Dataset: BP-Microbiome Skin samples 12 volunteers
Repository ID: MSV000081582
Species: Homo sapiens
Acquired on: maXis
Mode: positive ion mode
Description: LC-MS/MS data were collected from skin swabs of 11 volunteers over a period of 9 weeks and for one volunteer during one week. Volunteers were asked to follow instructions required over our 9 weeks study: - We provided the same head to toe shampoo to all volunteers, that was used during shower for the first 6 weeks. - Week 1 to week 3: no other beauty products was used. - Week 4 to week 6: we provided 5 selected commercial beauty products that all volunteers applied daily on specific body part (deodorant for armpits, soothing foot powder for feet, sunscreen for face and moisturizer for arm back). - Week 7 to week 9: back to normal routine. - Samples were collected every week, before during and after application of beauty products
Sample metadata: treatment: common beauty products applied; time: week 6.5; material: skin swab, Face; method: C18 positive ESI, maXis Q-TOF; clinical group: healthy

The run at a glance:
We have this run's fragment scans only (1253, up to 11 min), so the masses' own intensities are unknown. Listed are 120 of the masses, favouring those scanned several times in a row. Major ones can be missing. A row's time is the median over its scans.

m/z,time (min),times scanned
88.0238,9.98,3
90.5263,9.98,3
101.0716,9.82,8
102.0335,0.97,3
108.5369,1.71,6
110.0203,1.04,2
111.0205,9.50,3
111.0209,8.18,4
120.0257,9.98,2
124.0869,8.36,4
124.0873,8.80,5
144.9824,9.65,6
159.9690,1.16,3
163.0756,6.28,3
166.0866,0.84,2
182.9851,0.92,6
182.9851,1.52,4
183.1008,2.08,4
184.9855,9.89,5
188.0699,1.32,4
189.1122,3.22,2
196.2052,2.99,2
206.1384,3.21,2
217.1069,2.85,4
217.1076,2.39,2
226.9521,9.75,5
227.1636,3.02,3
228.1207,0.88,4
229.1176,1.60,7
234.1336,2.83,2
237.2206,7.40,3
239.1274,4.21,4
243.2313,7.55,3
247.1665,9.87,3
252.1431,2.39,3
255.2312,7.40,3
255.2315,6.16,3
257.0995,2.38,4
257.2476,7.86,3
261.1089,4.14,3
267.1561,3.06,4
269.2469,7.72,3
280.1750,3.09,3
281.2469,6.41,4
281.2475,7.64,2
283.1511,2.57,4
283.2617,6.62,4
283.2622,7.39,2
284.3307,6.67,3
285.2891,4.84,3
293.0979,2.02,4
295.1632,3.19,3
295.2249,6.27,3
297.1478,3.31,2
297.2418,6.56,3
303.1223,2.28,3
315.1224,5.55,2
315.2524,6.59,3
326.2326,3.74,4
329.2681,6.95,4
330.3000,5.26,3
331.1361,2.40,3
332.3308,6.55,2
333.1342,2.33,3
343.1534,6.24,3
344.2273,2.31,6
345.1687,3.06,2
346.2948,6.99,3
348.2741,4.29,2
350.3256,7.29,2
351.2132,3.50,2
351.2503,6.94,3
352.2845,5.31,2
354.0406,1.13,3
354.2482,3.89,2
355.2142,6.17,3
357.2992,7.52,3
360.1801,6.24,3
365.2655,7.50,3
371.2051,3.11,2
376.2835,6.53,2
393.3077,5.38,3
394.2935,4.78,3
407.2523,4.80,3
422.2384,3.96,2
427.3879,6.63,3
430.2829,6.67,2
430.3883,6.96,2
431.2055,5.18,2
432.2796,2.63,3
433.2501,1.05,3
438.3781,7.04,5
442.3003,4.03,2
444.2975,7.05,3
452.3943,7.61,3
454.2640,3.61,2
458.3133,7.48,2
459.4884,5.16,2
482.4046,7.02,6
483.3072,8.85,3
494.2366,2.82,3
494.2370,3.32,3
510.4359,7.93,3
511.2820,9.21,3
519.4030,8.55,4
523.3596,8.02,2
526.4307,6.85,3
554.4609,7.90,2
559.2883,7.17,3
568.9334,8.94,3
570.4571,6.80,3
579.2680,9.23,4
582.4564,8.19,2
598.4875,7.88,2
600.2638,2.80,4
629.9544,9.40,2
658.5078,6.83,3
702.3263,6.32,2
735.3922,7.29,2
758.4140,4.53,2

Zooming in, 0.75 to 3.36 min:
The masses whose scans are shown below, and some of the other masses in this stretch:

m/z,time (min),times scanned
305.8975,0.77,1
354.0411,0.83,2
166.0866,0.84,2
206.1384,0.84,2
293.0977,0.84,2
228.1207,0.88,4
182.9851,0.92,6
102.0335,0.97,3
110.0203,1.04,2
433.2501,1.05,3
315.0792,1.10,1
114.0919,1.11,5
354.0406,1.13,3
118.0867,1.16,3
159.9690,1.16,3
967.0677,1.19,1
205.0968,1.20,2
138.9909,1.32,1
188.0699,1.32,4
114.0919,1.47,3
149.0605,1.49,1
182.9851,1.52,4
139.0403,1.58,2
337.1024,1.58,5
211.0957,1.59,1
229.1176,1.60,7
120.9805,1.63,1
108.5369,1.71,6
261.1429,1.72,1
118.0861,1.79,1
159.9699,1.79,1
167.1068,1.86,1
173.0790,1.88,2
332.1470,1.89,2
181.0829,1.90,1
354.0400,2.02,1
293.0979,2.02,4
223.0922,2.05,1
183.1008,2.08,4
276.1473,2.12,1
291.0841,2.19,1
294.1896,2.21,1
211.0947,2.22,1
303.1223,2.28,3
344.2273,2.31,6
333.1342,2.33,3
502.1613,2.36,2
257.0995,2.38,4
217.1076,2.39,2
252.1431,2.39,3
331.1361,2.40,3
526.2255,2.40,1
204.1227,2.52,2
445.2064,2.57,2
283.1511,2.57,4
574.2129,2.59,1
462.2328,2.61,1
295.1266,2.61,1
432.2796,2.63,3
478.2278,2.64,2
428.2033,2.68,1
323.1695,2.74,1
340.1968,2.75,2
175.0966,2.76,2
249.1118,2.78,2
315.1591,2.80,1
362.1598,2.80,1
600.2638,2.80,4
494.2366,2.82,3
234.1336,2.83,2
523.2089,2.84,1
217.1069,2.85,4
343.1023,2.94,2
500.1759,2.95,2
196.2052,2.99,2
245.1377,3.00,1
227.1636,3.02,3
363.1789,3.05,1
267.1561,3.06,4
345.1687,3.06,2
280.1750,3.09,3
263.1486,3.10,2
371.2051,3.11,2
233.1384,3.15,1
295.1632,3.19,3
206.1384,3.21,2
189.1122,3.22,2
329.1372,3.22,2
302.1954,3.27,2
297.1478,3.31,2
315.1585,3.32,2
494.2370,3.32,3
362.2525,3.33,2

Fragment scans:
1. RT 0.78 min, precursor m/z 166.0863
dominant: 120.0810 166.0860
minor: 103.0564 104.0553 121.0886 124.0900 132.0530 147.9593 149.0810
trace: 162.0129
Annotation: Likely formula C9H11NO2 ([M+H]+, ion C9H12NO2+).
Annotated peaks: m/z 120.0810 C8H10N+ loss of CH2O2 | m/z 166.0860 C9H12NO2+ precursor
Structure candidates for C9H11NO2 [M+H]+, most likely first: Phenylalanine, NC(Cc1ccccc1)C(=O)O 0.34 | none of these 0.66

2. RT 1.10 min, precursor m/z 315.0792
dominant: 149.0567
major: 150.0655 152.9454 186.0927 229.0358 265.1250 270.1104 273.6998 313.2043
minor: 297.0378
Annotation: Best ion formula, uncertain: C10H16N2NaO8+. Another ion of the same compound would help confirm this. Some main peaks are unassigned, so the spectrum may be mixed.

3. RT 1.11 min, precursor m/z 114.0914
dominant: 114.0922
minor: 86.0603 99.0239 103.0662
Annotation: Likely formula C6H11NO ([M+H]+, ion C6H12NO+).

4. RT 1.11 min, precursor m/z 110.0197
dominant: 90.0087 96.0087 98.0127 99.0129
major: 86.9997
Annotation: Reads as inorganic or metal-containing ion. A better scan would help confirm this.

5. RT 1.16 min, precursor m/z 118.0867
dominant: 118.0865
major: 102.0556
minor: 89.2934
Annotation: Best ion formula, uncertain: C5H12NO2+. A better scan would help confirm this.
Annotated peaks: m/z 102.0556 C4H8NO2+ loss of CH4 | m/z 118.0865 C5H12NO2+ precursor

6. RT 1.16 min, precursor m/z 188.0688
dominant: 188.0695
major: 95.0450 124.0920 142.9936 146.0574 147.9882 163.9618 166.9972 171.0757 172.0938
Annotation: Best ion formula, uncertain: C11H10NO2+. A better scan would help confirm this. Some main peaks are unassigned, so the spectrum may be mixed.

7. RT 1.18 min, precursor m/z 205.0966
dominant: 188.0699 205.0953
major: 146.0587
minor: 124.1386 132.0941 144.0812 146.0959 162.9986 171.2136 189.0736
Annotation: [M+H]+ of C11H12N2O2, probably 2-(1H-indol-3-ylmethylamino)acetic acid, O=C(O)CNCc1c[nH]c2ccccc12.
Annotated peaks: m/z 144.0812 C10H10N+ loss of CH3NO2 | m/z 146.0587 C9H8NO+ loss of C2H5NO | m/z 146.0959 C10H12N+ loss of CHNO2 | m/z 188.0699 C11H10NO2+ loss of NH3 | m/z 205.0953 C11H13N2O2+ precursor
Structure candidates for C11H12N2O2 [M+H]+, most likely first: 2-(1H-indol-3-ylmethylamino)acetic acid, O=C(O)CNCc1c[nH]c2ccccc12 0.81 | Tryptophan, NC(Cc1c[nH]c2ccccc12)C(=O)O 0.12 | none of these 0.07

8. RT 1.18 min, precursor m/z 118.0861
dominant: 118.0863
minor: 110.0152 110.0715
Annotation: Composition C5H12NO2+; not identified further. A better scan would help confirm this.

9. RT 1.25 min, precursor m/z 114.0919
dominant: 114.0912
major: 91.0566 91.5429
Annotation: Best ion formula, uncertain: C6H12NO+. Another ion of the same compound would help confirm this.

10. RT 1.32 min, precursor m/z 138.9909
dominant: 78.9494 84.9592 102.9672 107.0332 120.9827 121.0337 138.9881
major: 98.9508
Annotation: Reads as inorganic or metal-containing ion. A better scan would help confirm this.

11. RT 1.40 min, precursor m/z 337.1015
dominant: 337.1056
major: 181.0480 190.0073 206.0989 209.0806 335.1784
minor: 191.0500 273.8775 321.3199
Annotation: Best ion formula, uncertain: C18H18NaO5+. Another ion of the same compound would help confirm this.

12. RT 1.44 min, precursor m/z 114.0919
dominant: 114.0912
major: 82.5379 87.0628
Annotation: Best ion formula, uncertain: C6H12NO+. Another ion of the same compound would help confirm this. Some main peaks are unassigned, so the spectrum may be mixed.

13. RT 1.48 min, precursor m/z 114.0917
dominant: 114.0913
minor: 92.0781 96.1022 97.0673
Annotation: Best ion formula, uncertain: C6H12NO+.

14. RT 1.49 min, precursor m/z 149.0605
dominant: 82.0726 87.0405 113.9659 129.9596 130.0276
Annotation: Best ion formula, uncertain: C9H9O2+. A better scan would help confirm this. Some main peaks are unassigned, so the spectrum may be mixed.

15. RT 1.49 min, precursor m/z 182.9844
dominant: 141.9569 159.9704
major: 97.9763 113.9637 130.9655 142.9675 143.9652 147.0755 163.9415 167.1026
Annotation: Reads as inorganic or metal-containing ion. A better scan would help confirm this.

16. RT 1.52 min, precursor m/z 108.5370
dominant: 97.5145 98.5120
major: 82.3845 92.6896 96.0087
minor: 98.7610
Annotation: Reads as inorganic or metal-containing ion. A better scan would help confirm this.

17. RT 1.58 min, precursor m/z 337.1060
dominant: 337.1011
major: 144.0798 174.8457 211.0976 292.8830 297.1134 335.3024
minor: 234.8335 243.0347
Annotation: Best ion formula, uncertain: C18H18NaO5+. Another ion of the same compound would help confirm this. Some main peaks are unassigned, so the spectrum may be mixed.

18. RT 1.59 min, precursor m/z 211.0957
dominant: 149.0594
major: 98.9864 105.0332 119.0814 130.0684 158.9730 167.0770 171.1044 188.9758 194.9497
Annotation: [M+H]+ of C11H14O4, probably 2-(2-Hydroxyethoxy)ethyl benzoate, O=C(OCCOCCO)c1ccccc1. Some main peaks are unassigned, so the spectrum may be mixed.

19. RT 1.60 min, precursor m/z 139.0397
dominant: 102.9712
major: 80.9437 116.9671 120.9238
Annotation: Best ion formula, uncertain: C7H7O3+. A better scan would help confirm this. Some main peaks are unassigned, so the spectrum may be mixed.

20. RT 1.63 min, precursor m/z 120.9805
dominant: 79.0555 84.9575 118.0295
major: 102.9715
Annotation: Reads as inorganic or metal-containing ion. A better scan would help confirm this.

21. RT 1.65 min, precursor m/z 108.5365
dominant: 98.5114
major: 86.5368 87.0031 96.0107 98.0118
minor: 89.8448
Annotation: Reads as inorganic or metal-containing ion. A better scan would help confirm this.

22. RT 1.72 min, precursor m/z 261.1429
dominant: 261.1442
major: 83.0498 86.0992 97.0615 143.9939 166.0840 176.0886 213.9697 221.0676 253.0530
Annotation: Best ion formula, uncertain: C11H21N2O5+. A better scan would help confirm this. Some main peaks are unassigned, so the spectrum may be mixed.

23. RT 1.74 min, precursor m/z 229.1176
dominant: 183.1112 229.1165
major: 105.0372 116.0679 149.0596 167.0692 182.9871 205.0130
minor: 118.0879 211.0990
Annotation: Composition C10H17N2O4+; not identified further. A better scan would help confirm this.

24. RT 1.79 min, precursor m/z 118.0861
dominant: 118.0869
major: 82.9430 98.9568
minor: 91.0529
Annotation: Composition C5H12NO2+; not identified further.

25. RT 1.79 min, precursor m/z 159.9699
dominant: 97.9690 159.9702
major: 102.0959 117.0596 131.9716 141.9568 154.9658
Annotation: Best ion formula, uncertain: C4H2NO4S+. A better scan would help confirm this.

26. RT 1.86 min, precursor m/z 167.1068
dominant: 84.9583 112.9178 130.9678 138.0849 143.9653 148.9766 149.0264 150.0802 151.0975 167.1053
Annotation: Best ion formula, uncertain: C10H15O2+. A better scan would help confirm this. Some main peaks are unassigned, so the spectrum may be mixed.

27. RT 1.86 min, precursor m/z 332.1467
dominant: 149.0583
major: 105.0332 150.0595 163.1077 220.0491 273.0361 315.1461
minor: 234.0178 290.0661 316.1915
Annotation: Best ion formula, uncertain: C18H22NO5+. A better scan would help confirm this.

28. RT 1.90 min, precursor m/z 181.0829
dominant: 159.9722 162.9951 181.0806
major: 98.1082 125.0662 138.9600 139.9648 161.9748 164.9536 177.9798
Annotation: Reads as inorganic or metal-containing ion. A better scan would help confirm this.

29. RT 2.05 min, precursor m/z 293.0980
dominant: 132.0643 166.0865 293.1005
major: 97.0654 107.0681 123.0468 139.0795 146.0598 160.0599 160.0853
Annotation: Tentatively EDTA, O=C(O)CN(CCN(CC(=O)O)CC(=O)O)CC(=O)O (C10H16N2O8, [M+H]+).

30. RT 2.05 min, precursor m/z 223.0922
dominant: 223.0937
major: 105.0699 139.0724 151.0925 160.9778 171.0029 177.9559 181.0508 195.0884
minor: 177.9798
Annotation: Best ion formula, uncertain: C10H16NaO4+. Another ion of the same compound would help confirm this. Some main peaks are unassigned, so the spectrum may be mixed.

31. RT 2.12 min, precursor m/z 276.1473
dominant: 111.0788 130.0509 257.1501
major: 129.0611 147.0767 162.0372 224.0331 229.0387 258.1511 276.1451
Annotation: No formula scored well. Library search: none.

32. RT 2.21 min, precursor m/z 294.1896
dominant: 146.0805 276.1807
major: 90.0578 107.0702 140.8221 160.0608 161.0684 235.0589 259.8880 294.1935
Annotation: Fragments with one fitting formula: 146.0805 C6H12NO3+, 107.0702 C4H11O3+. No formula scored well. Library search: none.

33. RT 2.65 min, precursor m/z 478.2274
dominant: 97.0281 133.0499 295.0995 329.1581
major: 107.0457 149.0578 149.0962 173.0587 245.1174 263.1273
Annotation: Composition C21H36NO11+; not identified further.
Annotated peaks: m/z 97.0281 C5H5O2+ | m/z 133.0499 C5H9O4+ | m/z 149.0962 C10H13O+ | m/z 173.0587 C11H9O2+ | m/z 245.1174 C15H17O3+ | m/z 295.0995 C11H19O9+ | m/z 329.1581 C16H25O7+

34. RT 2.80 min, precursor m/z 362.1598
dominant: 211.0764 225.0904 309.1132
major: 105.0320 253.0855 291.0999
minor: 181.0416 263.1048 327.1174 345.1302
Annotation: Composition C19H24NO6+; not identified further.
Annotated peaks: m/z 105.0320 C7H5O+ | m/z 211.0764 C14H11O2+ | m/z 225.0904 C15H13O2+ | m/z 253.0855 C16H13O3+ | m/z 263.1048 C18H15O2+ | m/z 291.0999 C19H15O3+ | m/z 309.1132 C19H17O4+ loss of 2 H2O + NH3 | m/z 345.1302 C19H21O6+ loss of NH3

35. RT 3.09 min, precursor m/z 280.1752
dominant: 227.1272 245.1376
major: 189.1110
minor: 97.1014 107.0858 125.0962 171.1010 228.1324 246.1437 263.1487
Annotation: C12H22O6, [M+NH4]+: MG 9:1;O2 or an isomer (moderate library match).
Annotated peaks: m/z 107.0858 C8H11+ | m/z 125.0962 C8H13O+ | m/z 171.1010 C9H15O3+ | m/z 227.1272 C12H19O4+ loss of 2 H2O + NH3 | m/z 245.1376 C12H21O5+ loss of H2O + NH3

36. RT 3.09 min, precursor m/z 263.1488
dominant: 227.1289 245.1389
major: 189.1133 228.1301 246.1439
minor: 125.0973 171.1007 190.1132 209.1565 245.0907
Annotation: Appears at about the same time as scan 35, and together they fit one molecule, C12H22O6, as [M+NH4]+ there and [M+H]+ here. So this ion is probably C12H23O6+.
Annotated peaks: m/z 125.0973 C8H13O+ | m/z 171.1007 C9H15O3+ loss of C3H8O3 | m/z 189.1133 C9H17O4+ loss of C3H6O2 | m/z 227.1289 C12H19O4+ loss of 2 H2O | m/z 245.1389 C12H21O5+ loss of H2O

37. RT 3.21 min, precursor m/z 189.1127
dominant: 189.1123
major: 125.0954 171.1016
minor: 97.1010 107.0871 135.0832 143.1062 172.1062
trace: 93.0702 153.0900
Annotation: [M+H]+, C9H16O4, OC(=O)CCCCCCCC(=O)O, Azelaic acid [level 2]. Class: Lipids and lipid-like molecules / Fatty Acyls.
Annotated peaks: m/z 93.0702 C7H9+ | m/z 97.1010 C7H13+ loss of C2H4O4 | m/z 125.0954 C8H13O+ loss of CH2O2 + H2O | m/z 143.1062 C8H15O2+ loss of CH2O2 | m/z 153.0900 C9H13O2+ loss of 2 H2O | m/z 171.1016 C9H15O3+ loss of H2O | m/z 189.1123 C9H17O4+ precursor

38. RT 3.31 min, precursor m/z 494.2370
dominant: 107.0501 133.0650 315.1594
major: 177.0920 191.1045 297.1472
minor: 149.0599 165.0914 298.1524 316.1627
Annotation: Composition C25H36NO9+; not identified further. Likely class: Diarylheptanoids.
Annotated peaks: m/z 107.0501 C7H7O+ | m/z 133.0650 C9H9O+ | m/z 149.0599 C9H9O2+ | m/z 165.0914 C10H13O2+ | m/z 177.0920 C11H13O2+ | m/z 297.1472 C19H21O3+ | m/z 315.1594 C19H23O4+

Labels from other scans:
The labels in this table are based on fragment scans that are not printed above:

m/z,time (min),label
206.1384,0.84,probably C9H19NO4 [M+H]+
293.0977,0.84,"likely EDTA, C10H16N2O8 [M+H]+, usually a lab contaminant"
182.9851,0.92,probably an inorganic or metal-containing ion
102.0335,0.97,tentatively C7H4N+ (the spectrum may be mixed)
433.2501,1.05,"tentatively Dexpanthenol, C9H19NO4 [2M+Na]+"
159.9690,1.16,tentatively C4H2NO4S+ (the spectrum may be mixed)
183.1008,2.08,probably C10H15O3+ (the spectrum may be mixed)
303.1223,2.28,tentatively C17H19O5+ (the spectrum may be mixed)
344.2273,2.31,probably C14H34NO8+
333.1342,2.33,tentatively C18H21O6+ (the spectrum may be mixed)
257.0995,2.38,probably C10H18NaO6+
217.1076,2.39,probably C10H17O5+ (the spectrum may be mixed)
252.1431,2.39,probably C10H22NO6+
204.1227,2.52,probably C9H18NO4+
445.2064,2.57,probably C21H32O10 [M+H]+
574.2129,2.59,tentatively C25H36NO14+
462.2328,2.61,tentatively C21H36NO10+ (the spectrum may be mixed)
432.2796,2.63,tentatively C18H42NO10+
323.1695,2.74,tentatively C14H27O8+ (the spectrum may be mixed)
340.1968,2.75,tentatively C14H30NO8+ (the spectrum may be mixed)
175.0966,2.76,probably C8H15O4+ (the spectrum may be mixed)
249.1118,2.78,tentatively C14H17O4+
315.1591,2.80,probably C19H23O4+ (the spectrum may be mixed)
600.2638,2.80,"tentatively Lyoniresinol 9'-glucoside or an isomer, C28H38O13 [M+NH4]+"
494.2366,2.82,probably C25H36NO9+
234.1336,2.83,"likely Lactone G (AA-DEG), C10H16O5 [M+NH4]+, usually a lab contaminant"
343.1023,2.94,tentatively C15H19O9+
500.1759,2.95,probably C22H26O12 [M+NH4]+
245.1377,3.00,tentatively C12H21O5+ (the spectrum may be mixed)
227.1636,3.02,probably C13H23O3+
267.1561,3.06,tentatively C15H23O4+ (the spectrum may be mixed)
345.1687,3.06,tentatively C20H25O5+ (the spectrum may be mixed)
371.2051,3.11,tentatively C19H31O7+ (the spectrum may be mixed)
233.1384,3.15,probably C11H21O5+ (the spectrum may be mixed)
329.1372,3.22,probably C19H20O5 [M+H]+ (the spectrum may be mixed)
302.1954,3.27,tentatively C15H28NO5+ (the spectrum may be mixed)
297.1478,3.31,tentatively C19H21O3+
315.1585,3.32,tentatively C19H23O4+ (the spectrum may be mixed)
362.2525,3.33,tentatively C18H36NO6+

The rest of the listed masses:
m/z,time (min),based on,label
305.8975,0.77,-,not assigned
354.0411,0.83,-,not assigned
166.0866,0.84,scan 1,probably C9H11NO2 [M+H]+
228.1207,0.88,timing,probably [M+Na]+ of the molecule that gives 206.1384 (C9H19NO4)
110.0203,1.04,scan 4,probably an inorganic or metal-containing ion
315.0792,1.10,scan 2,tentatively C10H16N2NaO8+ (the spectrum may be mixed)
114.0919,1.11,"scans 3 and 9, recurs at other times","probably C6H11NO [M+H]+ (perhaps background, or a peak's tail)"
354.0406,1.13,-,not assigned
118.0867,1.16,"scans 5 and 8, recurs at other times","tentatively C5H12NO2+ (perhaps background, or a peak's tail)"
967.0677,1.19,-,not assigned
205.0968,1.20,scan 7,"likely 2-(1H-indol-3-ylmethylamino)acetic acid, C11H12N2O2 [M+H]+"
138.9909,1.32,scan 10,probably an inorganic or metal-containing ion
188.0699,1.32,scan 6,tentatively C11H10NO2+ (the spectrum may be mixed)
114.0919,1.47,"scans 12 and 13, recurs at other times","tentatively C6H12NO+ (the spectrum may be mixed) (perhaps background, or a peak's tail)"
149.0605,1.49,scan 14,tentatively C9H9O2+ (the spectrum may be mixed)
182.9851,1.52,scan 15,probably an inorganic or metal-containing ion
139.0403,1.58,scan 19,tentatively C7H7O3+ (the spectrum may be mixed)
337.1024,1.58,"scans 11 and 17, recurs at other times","tentatively C18H18NaO5+ (perhaps background, or a peak's tail)"
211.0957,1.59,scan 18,"likely 2-(2-Hydroxyethoxy)ethyl benzoate, C11H14O4 [M+H]+ (the spectrum may be mixed), usually a lab contaminant"
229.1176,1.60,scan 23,probably C10H17N2O4+
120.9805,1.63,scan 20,probably an inorganic or metal-containing ion
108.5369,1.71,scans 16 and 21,probably an inorganic or metal-containing ion
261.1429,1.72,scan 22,tentatively C11H21N2O5+ (the spectrum may be mixed)
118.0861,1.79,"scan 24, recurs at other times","probably C5H12NO2+ (perhaps background, or a peak's tail)"
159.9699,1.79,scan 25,tentatively C4H2NO4S+
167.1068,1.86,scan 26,tentatively C10H15O2+ (the spectrum may be mixed)
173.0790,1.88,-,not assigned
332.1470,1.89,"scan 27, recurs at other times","tentatively C18H22NO5+ (perhaps background, or a peak's tail)"
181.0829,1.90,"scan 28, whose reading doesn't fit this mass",not assigned
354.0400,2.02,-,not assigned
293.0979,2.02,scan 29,"tentatively EDTA, C10H16N2O8 [M+H]+, usually a lab contaminant"
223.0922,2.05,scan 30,tentatively C10H16NaO4+ (the spectrum may be mixed)
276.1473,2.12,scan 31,not assigned
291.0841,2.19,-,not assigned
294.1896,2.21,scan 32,not assigned
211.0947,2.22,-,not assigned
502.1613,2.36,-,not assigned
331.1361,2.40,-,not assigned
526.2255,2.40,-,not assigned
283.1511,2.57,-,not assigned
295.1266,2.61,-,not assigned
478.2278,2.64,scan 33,C21H36NO11+
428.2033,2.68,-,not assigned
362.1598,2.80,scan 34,C19H24NO6+
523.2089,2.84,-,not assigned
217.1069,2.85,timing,"probably [M+H]+ of the molecule that gives 234.1336 (likely Lactone G (AA-DEG)), usually a lab contaminant"
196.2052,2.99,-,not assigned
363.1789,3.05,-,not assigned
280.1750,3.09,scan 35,"tentatively MG 9:1;O2 or an isomer, C12H22O6 [M+NH4]+"
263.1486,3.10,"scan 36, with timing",probably [M+H]+ of the molecule that gives 280.1750 (tentatively MG 9:1;O2 or an isomer)
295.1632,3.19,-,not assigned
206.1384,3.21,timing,probably [M+NH4]+ of the molecule that gives 189.1122 (putatively Azelaic acid)
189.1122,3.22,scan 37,"putatively Azelaic acid, C9H16O4 [M+H]+"
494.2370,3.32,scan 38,C25H36NO9+

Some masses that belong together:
- At 0.84 min, 2 masses probably come from one molecule, C9H19NO4: 206.1384 [M+H]+ and 228.1207 [M+Na]+.
- At 2.83 min, 2 masses probably come from one molecule, likely Lactone G (AA-DEG) (C10H16O5), usually a lab contaminant: 234.1336 [M+NH4]+ and 217.1069 [M+H]+.
- At 3.09 min, 2 masses probably come from one molecule, tentatively MG 9:1;O2 or an isomer (C12H22O6): 280.1750 [M+NH4]+ and 263.1486 [M+H]+.
- At 3.22 min, 2 masses probably come from one molecule, putatively Azelaic acid (C9H16O4): 189.1122 [M+H]+ and 206.1384 [M+NH4]+.